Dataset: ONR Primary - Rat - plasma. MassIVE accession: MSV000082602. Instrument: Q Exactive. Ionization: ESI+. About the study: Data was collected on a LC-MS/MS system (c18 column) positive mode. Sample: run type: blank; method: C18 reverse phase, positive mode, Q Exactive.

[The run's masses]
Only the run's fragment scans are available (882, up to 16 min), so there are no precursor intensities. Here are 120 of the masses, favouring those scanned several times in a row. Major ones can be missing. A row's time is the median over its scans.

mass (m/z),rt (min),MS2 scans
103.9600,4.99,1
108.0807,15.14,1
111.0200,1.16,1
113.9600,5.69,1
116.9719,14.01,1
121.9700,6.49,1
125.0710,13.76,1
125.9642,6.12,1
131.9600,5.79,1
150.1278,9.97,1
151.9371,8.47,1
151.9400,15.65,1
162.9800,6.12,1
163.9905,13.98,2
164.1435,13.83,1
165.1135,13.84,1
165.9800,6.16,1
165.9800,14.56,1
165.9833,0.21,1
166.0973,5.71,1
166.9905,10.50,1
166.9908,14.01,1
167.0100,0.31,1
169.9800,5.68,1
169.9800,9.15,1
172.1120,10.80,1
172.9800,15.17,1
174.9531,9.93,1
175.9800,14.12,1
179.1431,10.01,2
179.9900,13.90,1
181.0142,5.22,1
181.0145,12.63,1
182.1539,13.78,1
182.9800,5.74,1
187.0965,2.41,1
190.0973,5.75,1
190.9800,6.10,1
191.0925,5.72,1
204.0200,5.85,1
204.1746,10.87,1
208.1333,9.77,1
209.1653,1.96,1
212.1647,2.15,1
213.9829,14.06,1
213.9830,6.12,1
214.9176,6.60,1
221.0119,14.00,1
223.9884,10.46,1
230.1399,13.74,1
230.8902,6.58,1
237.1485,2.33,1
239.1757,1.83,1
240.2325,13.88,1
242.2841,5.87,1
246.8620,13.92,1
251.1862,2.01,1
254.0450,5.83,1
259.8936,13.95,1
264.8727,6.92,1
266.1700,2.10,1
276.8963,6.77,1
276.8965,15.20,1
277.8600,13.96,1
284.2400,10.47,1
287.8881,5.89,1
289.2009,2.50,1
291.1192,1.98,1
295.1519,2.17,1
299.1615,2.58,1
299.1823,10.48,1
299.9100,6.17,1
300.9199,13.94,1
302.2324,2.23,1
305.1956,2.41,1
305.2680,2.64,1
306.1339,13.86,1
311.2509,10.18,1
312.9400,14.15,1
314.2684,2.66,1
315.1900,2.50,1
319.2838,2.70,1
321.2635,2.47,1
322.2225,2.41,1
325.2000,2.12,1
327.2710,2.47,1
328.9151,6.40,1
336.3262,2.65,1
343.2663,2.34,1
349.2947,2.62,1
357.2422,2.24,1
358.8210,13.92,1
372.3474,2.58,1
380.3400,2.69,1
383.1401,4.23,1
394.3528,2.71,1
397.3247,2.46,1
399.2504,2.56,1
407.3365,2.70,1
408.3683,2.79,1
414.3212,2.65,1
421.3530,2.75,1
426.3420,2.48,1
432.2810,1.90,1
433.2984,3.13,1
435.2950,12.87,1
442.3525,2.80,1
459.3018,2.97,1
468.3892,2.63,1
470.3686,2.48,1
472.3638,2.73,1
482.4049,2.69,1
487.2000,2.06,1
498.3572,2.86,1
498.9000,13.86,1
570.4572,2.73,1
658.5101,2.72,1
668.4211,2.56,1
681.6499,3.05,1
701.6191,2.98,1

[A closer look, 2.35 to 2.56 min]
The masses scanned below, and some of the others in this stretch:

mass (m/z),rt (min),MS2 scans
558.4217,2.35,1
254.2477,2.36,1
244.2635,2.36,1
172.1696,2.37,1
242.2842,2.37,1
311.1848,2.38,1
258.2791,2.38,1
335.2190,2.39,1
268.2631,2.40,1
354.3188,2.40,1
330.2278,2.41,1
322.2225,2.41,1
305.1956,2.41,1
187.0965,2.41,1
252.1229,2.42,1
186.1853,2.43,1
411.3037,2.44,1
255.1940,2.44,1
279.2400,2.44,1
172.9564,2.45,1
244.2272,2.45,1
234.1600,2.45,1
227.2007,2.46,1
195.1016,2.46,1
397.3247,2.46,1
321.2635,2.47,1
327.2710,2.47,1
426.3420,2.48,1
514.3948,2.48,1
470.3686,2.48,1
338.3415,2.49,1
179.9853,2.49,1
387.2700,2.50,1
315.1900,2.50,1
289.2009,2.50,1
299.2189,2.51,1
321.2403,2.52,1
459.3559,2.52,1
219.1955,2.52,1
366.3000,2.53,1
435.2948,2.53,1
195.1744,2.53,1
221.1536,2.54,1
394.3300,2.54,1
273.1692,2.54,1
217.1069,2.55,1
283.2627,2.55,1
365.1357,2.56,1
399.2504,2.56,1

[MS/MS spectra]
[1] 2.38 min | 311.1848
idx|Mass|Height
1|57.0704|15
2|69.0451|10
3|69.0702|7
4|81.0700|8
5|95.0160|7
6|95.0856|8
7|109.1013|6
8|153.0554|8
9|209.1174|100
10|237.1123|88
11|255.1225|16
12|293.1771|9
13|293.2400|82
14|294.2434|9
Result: C17H27O5+; most likely C17H26O5 as [M+H]+. No structure assigned. (p = 0.83).
Fragment ions: 57.0704: C4H9+; 69.0702: C5H9+; 81.0700: C6H9+; 95.0856: C7H11+; 109.1013: C8H13+; 153.0554: C8H9O3+; 209.1174: C12H17O3+; 237.1123: C13H17O4+ (C4H10O lost); 255.1225: C13H19O5+ (C4H8 lost)

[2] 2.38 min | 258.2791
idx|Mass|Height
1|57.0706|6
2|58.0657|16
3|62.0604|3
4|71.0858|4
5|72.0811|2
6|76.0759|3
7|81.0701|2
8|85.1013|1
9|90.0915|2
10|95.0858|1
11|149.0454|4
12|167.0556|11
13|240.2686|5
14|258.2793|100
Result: Ion formula C16H36NO+; adduct and structure open. (p = 0.98).
Fragment ions: 57.0706: C4H9+; 58.0657: C3H8N+; 62.0604: C2H8NO+; 71.0858: C5H11+; 72.0811: C4H10N+; 76.0759: C3H10NO+; 81.0701: C6H9+; 85.1013: C6H13+; 90.0915: C4H12NO+; 95.0858: C7H11+; 240.2686: C16H34N+ (H2O lost); 258.2793: C16H36NO+ (precursor)

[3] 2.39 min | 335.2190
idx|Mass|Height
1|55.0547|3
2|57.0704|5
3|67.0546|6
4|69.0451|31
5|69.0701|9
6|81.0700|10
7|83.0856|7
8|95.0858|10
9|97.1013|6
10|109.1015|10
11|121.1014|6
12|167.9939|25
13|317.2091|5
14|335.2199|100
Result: Tentative composition C18H32NaO4+. This spectrum alone may not be enough to confirm it. (p = 0.78).
Structure candidates for C18H32O4 [M+Na]+, most likely first: 9-hydroxy-9-[(1E,3Z)-nona-1,3-dienoxy]nonanoic acid, CCCCCC=CC=COC(O)CCCCCCCC(=O)O: 5%; not listed: 95%
Fragment ions: 55.0547: C4H7+; 57.0704: C4H9+; 67.0546: C5H7+; 69.0701: C5H9+; 81.0700: C6H9+; 83.0856: C6H11+; 95.0858: C7H11+; 97.1013: C7H13+; 109.1015: C8H13+; 121.1014: C9H13+; 317.2091: C18H30NaO3+ (H2O lost); 335.2199: C18H32NaO4+ (precursor)

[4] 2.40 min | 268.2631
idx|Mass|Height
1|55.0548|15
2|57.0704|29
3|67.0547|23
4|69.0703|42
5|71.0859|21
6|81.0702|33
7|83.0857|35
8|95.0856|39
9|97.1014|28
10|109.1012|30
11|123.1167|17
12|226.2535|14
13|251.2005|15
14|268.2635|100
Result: Ion formula C17H34NO+; adduct and structure open. (p = 0.99).
Fragment ions: 55.0548: C4H7+; 57.0704: C4H9+; 67.0547: C5H7+; 69.0703: C5H9+; 71.0859: C5H11+; 81.0702: C6H9+; 83.0857: C6H11+; 95.0856: C7H11+; 97.1014: C7H13+; 109.1012: C8H13+; 123.1167: C9H15+; 226.2535: C15H32N+ (C2H2O lost); 268.2635: C17H34NO+ (precursor)

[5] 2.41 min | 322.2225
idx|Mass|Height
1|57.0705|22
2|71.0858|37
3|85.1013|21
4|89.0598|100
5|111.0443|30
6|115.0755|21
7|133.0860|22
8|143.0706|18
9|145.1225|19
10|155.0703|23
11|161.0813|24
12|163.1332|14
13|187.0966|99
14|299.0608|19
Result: Ion formula C15H32NO6+; adduct and structure open. Another ion of the same compound would help confirm this. (p = 0.93).
Fragment ions: 57.0705: C4H9+; 71.0858: C5H11+; 85.1013: C6H13+; 89.0598: C4H9O2+; 111.0443: C6H7O2+; 115.0755: C6H11O2+; 133.0860: C6H13O3+; 143.0706: C7H11O3+; 145.1225: C8H17O2+; 155.0703: C8H11O3+; 161.0813: C7H13O4+; 163.1332: C8H19O3+

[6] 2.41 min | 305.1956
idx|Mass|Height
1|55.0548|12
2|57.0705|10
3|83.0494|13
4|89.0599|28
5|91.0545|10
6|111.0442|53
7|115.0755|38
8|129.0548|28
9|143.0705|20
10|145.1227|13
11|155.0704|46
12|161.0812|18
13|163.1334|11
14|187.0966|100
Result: C15H29O6+; most likely C15H28O6 as [M+H]+. No structure assigned. (p = 0.97).
Fragment ions: 55.0548: C4H7+; 57.0705: C4H9+; 83.0494: C5H7O+; 89.0599: C4H9O2+; 91.0545: C7H7+; 111.0442: C6H7O2+; 115.0755: C6H11O2+; 129.0548: C6H9O3+; 143.0705: C7H11O3+; 145.1227: C8H17O2+; 155.0704: C8H11O3+; 161.0812: C7H13O4+; 163.1334: C8H19O3+; 187.0966: C9H15O4+

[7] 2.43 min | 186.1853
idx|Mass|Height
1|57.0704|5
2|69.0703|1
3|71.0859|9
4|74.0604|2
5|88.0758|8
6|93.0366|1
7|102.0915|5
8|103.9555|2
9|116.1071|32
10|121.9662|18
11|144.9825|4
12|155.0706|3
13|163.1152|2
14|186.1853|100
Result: C11H24NO+; most likely C11H23NO as [M+H]+. No structure assigned. (p = 0.90).
Structure candidates for C11H23NO [M+H]+, most likely first: CCC(C)CNC(=O)C(C)C(C)C (in silico): 10%; N-[(2S)-2-methylbutyl]hexanamide, CCCCCC(=O)NCC(C)CC: 6%; 3-methyl-N-(2-methylbutyl)pentanamide, CCC(C)CNC(=O)CC(C)CC: 6%; N-pentylhexanamide, CCCCCNC(=O)CCCCC: 4%; not listed: 74%
Fragment ions: 57.0704: C4H9+; 69.0703: C5H9+; 71.0859: C5H11+; 74.0604: C3H8NO+; 88.0758: C4H10NO+ (C7H14 lost); 102.0915: C5H12NO+ (C6H12 lost); 116.1071: C6H14NO+ (C5H10 lost); 186.1853: C11H24NO+ (precursor)

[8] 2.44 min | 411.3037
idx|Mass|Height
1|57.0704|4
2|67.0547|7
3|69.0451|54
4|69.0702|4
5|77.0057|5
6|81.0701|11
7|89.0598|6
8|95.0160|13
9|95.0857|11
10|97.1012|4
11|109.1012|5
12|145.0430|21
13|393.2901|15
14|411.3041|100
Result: Tentative formulas, best first: C23H43N2O2S+ 0.34. By mass alone: 109.1012 C8H13+, 97.1012 C7H13+, 95.0857 C7H11+, 89.0598 C4H9O2+, 81.0701 C6H9+, 69.0702 C5H9+, 69.0451 C3H5N2+, 67.0547 C5H7+, 57.0704 C4H9+.

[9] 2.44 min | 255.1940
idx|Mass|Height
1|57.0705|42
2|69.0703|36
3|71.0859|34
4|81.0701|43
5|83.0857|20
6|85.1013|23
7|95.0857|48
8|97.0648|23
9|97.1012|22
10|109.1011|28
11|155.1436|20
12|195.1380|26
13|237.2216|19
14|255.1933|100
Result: Tentative formulas, best first: C15H27O3+ 0.89. Under C15H27O3+: assigned product ions: 195.1380 C12H19O2+, 155.1436 C10H19O+, 109.1011 C8H13+, 97.1012 C7H13+, 97.0648 C6H9O+, 95.0857 C7H11+, 85.1013 C6H13+, 83.0857 C6H11+, 81.0701 C6H9+, 71.0859 C5H11+, 69.0703 C5H9+, 57.0705 C4H9+.

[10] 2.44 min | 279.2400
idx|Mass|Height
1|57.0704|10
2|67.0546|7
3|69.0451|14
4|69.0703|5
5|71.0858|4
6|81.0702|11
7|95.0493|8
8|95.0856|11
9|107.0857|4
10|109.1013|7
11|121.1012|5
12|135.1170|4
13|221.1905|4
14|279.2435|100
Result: By mass alone: 71.0858 C5H11+, 69.0703 C5H9+, 69.0451 C3H5N2+, 67.0546 C5H7+, 57.0704 C4H9+.

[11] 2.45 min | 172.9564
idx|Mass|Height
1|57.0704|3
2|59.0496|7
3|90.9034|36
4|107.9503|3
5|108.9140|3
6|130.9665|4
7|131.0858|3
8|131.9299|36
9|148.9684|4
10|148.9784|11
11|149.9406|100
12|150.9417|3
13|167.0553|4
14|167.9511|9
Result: Reads as inorganic or metal-containing ion. (p = 0.80)

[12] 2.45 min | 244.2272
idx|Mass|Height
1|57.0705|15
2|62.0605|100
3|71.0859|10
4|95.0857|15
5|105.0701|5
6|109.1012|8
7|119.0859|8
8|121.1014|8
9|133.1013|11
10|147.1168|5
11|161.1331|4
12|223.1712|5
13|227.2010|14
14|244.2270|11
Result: Fragments are those of a N-acylethanolamine. Mass fits NAE 12:0, C14H29NO2, as [M+H]+. The spectrum gives chain length, not branching or attachment site.
Fragment ions: 57.0705: C4H9+; 62.0605: C2H8NO+; 71.0859: C5H11+; 95.0857: C7H11+; 105.0701: C8H9+; 109.1012: C8H13+; 119.0859: C9H11+; 121.1014: C9H13+; 133.1013: C10H13+; 227.2010: C14H27O2+ (NH3 lost); 244.2270: C14H30NO2+ (precursor)

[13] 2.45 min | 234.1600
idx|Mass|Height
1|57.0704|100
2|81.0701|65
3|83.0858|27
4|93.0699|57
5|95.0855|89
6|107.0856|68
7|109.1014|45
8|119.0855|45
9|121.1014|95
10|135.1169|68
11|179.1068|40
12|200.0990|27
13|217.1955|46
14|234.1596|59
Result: Tentative formulas, best first: C13H20N3O+ 0.32. By mass alone: 135.1169 C10H15+, 121.1014 C9H13+, 119.0855 C9H11+, 109.1014 C8H13+, 107.0856 C8H11+, 95.0855 C7H11+, 93.0699 C7H9+, 83.0858 C6H11+, 81.0701 C6H9+, 57.0704 C4H9+.

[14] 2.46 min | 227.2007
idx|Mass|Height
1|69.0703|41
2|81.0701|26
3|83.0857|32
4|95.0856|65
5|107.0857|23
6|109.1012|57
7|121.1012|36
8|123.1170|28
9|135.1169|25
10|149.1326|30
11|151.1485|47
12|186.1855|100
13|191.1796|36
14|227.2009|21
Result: Comes out with scan 12, and together they fit one molecule, C14H29NO2, as [M+H]+ there and [M+H-NH3]+ here. So this ion is probably C14H27O2+.
Fragment ions: 69.0703: C5H9+; 81.0701: C6H9+; 83.0857: C6H11+; 95.0856: C7H11+; 107.0857: C8H11+; 109.1012: C8H13+; 121.1012: C9H13+; 123.1170: C9H15+; 149.1326: C11H17+; 151.1485: C11H19+ (C3H8O2 lost); 191.1796: C14H23+ (2 H2O lost); 227.2009: C14H27O2+ (precursor)

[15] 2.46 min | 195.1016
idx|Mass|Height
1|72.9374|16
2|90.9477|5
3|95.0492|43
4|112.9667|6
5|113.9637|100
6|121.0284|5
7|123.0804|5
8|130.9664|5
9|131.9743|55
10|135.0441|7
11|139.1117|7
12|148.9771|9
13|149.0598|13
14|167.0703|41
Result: C11H15O3+; most likely C11H14O3 as [M+H]+. No structure assigned. Much of the strong signal is not assigned to this ion.

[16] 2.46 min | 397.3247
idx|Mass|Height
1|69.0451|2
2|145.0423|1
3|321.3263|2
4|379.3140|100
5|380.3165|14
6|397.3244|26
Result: Tentative formulas, best first: C23H45N2OS+ 0.32. Losses from the precursor: H2O to 379.3140.

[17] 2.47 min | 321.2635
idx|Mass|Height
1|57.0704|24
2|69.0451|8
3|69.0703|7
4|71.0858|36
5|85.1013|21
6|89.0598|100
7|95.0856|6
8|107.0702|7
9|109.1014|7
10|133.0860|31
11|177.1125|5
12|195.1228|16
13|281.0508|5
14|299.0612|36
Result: C17H37O5+; most likely C17H36O5 as [M+H]+. No structure assigned. (p = 0.95). Likely class: Organooxygen compounds.
Fragment ions: 57.0704: C4H9+; 69.0703: C5H9+; 71.0858: C5H11+; 85.1013: C6H13+; 95.0856: C7H11+; 107.0702: C4H11O3+; 109.1014: C8H13+; 195.1228: C8H19O5+

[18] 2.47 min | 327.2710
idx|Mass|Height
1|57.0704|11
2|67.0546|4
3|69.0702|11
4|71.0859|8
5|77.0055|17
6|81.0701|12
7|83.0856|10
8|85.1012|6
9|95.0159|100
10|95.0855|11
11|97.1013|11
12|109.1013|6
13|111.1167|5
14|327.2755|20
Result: By mass alone: 109.1013 C8H13+, 97.1013 C7H13+, 95.0855 C7H11+, 85.1012 C6H13+, 83.0856 C6H11+, 81.0701 C6H9+, 71.0859 C5H11+, 69.0702 C5H9+, 57.0704 C4H9+.

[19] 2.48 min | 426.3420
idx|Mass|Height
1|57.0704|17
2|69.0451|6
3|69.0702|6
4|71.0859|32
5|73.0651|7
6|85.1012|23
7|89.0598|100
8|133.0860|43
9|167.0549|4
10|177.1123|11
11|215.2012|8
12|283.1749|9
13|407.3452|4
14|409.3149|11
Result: [M+NH4]+ of C21H44O7; a weak lead is CCCCCCCCCOCCOCCOCCOCCOCCOCCO or something close to it. (p = 0.51).
Structure candidates for C21H44O7 [M+NH4]+, most likely first: CCCCCCCCCOCCOCCOCCOCCOCCOCCO: 37%; CC(C)CCCCCCOCCOCCOCCOCCOCCOCCO (in silico): 4%; not listed: 59%
Fragment ions: 57.0704: C4H9+; 69.0702: C5H9+; 71.0859: C5H11+; 73.0651: C4H9O+; 85.1012: C6H13+; 89.0598: C4H9O2+; 133.0860: C6H13O3+; 177.1123: C8H17O4+; 215.2012: C13H27O2+; 283.1749: C12H27O7+; 409.3149: C21H45O7+ (NH3 lost)

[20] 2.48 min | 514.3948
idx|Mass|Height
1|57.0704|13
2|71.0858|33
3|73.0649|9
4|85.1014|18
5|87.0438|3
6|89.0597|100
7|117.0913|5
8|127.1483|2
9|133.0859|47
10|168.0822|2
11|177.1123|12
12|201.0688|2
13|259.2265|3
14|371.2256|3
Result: C25H56NO9+; most likely C25H52O9 as [M+NH4]+. No structure assigned. (p = 0.96).
Structure candidates for C25H52O9 [M+NH4]+, most likely first: CCCCCCCCCOCCOCCOCCOCCOCCOCCOCCOCCO: 46%; CC(C)CCCCCCOCCOCCOCCOCCOCCOCCOCCOCCO (in silico): 3%; not listed: 51%
Fragment ions: 57.0704: C4H9+; 71.0858: C5H11+; 73.0649: C4H9O+; 85.1014: C6H13+; 89.0597: C4H9O2+; 117.0913: C6H13O2+; 133.0859: C6H13O3+; 177.1123: C8H17O4+

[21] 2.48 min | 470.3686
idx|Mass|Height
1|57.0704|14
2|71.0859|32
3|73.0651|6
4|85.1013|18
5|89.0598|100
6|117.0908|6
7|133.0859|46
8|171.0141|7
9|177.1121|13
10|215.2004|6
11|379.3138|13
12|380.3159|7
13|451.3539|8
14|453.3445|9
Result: [M+NH4]+ of C23H48O8; a weak lead is CCCCCCCCCOCCOCCOCCOCCOCCOCCOCCO or something close to it. (p = 0.52).
Structure candidates for C23H48O8 [M+NH4]+, most likely first: CCCCCCCCCOCCOCCOCCOCCOCCOCCOCCO: 41%; CCC(C)CCCCCOCCOCCOCCOCCOCCOCCOCCO (in silico): 3%; CC(C)CCCCCCOCCOCCOCCOCCOCCOCCOCCO (in silico): 3%; not listed: 53%
Fragment ions: 57.0704: C4H9+; 71.0859: C5H11+; 73.0651: C4H9O+; 85.1013: C6H13+; 89.0598: C4H9O2+; 117.0908: C6H13O2+; 133.0859: C6H13O3+; 177.1121: C8H17O4+; 215.2004: C13H27O2+; 380.3159: C23H42NO3+; 453.3445: C23H49O8+ (NH3 lost)

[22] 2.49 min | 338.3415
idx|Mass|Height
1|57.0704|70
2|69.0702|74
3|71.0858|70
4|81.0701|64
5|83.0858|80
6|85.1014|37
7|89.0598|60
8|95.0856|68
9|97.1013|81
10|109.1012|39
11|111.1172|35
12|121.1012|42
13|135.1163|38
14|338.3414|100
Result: C22H43NO, seen as [M+H]+: FA 22:1 amide.
Fragment ions: 57.0704: C4H9+; 69.0702: C5H9+; 71.0858: C5H11+; 81.0701: C6H9+; 83.0858: C6H11+; 85.1014: C6H13+; 95.0856: C7H11+; 97.1013: C7H13+; 109.1012: C8H13+; 111.1172: C8H15+; 121.1012: C9H13+; 135.1163: C10H15+; 338.3414: C22H44NO+ (precursor)

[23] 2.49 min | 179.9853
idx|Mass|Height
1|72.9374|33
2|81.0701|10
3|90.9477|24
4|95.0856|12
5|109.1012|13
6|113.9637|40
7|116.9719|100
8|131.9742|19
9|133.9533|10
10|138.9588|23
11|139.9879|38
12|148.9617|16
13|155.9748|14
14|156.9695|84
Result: Reads as iron adduct ion (FeC5H6N3O+). (p = 0.97)

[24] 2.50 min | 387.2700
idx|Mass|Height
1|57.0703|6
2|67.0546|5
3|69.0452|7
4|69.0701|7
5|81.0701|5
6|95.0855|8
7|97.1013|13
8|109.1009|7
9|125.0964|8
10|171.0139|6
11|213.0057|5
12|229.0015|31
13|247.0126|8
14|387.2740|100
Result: By mass alone: 125.0964 C8H13O+, 109.1009 C8H13+, 97.1013 C7H13+, 95.0855 C7H11+, 81.0701 C6H9+, 69.0701 C5H9+, 69.0452 C3H5N2+, 67.0546 C5H7+, 57.0703 C4H9+.

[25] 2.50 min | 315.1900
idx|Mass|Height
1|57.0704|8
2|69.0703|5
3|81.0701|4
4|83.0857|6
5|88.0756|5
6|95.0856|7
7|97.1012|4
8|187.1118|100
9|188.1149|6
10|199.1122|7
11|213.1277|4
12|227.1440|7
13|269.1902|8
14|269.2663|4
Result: Tentative formulas, best first: C15H27N2O5+ 0.60. If right, neutral C15H26N2O5, [M+H]+. Under C15H27N2O5+: assigned product ions: 199.1122 C14H15O+, 187.1118 C13H15O+, 97.1012 C7H13+, 95.0856 C7H11+, 88.0756 C4H10NO+, 83.0857 C6H11+, 81.0701 C6H9+, 69.0703 C5H9+, 57.0704 C4H9+.

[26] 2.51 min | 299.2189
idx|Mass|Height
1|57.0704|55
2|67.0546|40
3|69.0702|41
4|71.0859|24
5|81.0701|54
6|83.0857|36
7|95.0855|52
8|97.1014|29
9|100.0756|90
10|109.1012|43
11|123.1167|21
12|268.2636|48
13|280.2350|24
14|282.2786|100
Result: By mass alone: 97.1014 C7H13+, 95.0855 C7H11+, 83.0857 C6H11+, 81.0701 C6H9+, 71.0859 C5H11+, 69.0702 C5H9+, 67.0546 C5H7+, 57.0704 C4H9+.

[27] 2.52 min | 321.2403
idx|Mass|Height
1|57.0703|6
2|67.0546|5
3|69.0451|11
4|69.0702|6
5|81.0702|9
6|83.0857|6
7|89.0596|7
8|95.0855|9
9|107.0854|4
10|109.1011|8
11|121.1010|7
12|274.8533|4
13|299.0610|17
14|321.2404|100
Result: Reads as siloxane background ion. This scan alone may not settle the call. (p = 0.93)

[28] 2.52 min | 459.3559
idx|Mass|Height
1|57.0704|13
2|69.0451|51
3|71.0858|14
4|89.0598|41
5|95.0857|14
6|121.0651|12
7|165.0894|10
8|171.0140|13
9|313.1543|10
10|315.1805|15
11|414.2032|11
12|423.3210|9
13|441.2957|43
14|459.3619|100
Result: By mass alone: 121.0651 C8H9O+, 95.0857 C7H11+, 89.0598 C4H9O2+, 71.0858 C5H11+, 69.0451 C3H5N2+, 57.0704 C4H9+. Commonly read as 89.0598 (polyethylene glycol unit), though other structures fit.

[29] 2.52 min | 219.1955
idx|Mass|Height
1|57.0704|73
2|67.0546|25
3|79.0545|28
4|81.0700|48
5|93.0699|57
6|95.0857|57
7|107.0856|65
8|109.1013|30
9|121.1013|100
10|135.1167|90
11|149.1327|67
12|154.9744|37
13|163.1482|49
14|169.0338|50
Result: Tentative composition C12H27O3+. This spectrum alone may not be enough to confirm it. (p = 0.81).
Structure candidates for C12H26O3 [M+H]+, most likely first: 1-[2-(2-butoxyethoxy)ethoxy]butane, CCCCOCCOCCOCCCC: 11%; not listed: 89%
Fragment ions: 57.0704: C4H9+; 67.0546: C5H7+; 79.0545: C6H7+; 81.0700: C6H9+; 93.0699: C7H9+; 95.0857: C7H11+; 107.0856: C8H11+; 109.1013: C8H13+; 121.1013: C9H13+; 135.1167: C10H15+; 149.1327: C11H17+

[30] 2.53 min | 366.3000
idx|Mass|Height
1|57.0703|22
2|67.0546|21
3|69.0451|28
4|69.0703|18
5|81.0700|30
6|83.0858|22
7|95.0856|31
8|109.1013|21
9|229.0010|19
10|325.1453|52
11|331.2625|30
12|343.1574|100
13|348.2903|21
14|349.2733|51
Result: Ion formula C22H40NO3+; adduct and structure open. (p = 0.99).
Fragment ions: 57.0703: C4H9+; 67.0546: C5H7+; 69.0703: C5H9+; 81.0700: C6H9+; 83.0858: C6H11+; 95.0856: C7H11+; 109.1013: C8H13+; 331.2625: C22H35O2+ (H2O + NH3 lost); 348.2903: C22H38NO2+ (H2O lost); 349.2733: C22H37O3+ (NH3 lost)

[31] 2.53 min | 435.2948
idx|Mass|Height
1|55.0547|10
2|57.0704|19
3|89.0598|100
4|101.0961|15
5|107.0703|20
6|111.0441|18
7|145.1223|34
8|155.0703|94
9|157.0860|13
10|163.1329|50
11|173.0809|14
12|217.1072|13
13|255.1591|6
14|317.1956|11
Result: [M+H]+ of Bis[2-(2-butoxyethoxy)ethyl] hexandioate (C22H42O8); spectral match. CCCCOCCOCCOC(=O)CCCCC(=O)OCCOCCOCCCC.
Fragment ions: 55.0547: C4H7+; 57.0704: C4H9+; 89.0598: C4H9O2+; 101.0961: C6H13O+; 107.0703: C4H11O3+; 111.0441: C6H7O2+; 145.1223: C8H17O2+; 155.0703: C8H11O3+; 157.0860: C8H13O3+; 163.1329: C8H19O3+; 173.0809: C8H13O4+; 217.1072: C10H17O5+; 317.1956: C16H29O6+

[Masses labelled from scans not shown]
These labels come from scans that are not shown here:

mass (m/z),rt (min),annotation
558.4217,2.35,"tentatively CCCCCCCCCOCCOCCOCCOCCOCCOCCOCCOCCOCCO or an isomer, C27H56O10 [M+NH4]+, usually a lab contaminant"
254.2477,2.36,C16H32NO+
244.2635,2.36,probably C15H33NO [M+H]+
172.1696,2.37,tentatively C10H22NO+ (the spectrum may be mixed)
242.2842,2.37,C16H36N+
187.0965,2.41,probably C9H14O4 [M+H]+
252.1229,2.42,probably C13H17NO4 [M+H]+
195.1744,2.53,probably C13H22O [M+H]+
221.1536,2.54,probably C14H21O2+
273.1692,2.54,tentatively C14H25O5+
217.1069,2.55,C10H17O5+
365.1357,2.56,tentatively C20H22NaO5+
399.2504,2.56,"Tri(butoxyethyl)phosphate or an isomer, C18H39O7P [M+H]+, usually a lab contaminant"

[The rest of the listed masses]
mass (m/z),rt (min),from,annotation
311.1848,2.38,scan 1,probably C17H26O5 [M+H]+
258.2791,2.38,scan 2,C16H36NO+
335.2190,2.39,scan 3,tentatively C18H32NaO4+
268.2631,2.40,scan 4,C17H34NO+
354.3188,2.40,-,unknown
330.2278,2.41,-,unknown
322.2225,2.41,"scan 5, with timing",probably [M+NH4]+ of the molecule that gives 305.1956 (C15H28O6)
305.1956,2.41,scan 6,probably C15H28O6 [M+H]+
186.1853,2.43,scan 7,probably C11H23NO [M+H]+
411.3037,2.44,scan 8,unknown
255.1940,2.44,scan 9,unknown
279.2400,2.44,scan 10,unknown
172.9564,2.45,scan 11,probably an inorganic or metal-containing ion
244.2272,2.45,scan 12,"NAE 12:0, C14H29NO2 [M+H]+"
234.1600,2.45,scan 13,unknown
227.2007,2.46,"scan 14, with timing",probably [M+H-NH3]+ of the molecule that gives 244.2272 (NAE 12:0)
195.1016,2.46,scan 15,probably C11H14O3 [M+H]+ (the spectrum may be mixed)
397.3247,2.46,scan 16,unknown
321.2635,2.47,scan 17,probably C17H36O5 [M+H]+
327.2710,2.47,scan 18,unknown
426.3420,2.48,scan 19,"tentatively CCCCCCCCCOCCOCCOCCOCCOCCOCCO or an isomer, C21H44O7 [M+NH4]+, usually a lab contaminant"
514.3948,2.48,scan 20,probably C25H52O9 [M+NH4]+
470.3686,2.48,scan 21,"tentatively CCCCCCCCCOCCOCCOCCOCCOCCOCCOCCO or an isomer, C23H48O8 [M+NH4]+, usually a lab contaminant"
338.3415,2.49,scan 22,"putatively FA 22:1 amide, C22H43NO [M+H]+, usually a lab contaminant"
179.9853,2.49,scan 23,probably an iron adduct ion
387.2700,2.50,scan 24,unknown
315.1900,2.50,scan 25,unknown
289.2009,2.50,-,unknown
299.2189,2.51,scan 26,unknown
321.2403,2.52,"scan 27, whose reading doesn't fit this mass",unknown
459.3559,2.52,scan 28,unknown
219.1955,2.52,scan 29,tentatively C12H27O3+
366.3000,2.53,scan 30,C22H40NO3+
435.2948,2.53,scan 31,"putatively Bis[2-(2-butoxyethoxy)ethyl] hexandioate, C22H42O8 [M+H]+, usually a lab contaminant"
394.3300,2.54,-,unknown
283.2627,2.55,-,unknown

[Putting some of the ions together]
- At 2.41 min, 2 masses probably come from one molecule, C15H28O6: 305.1956 [M+H]+ and 322.2225 [M+NH4]+.
- At 2.45 min, 2 masses probably come from one molecule, NAE 12:0 (C14H29NO2): 244.2272 [M+H]+ and 227.2007 [M+H-NH3]+.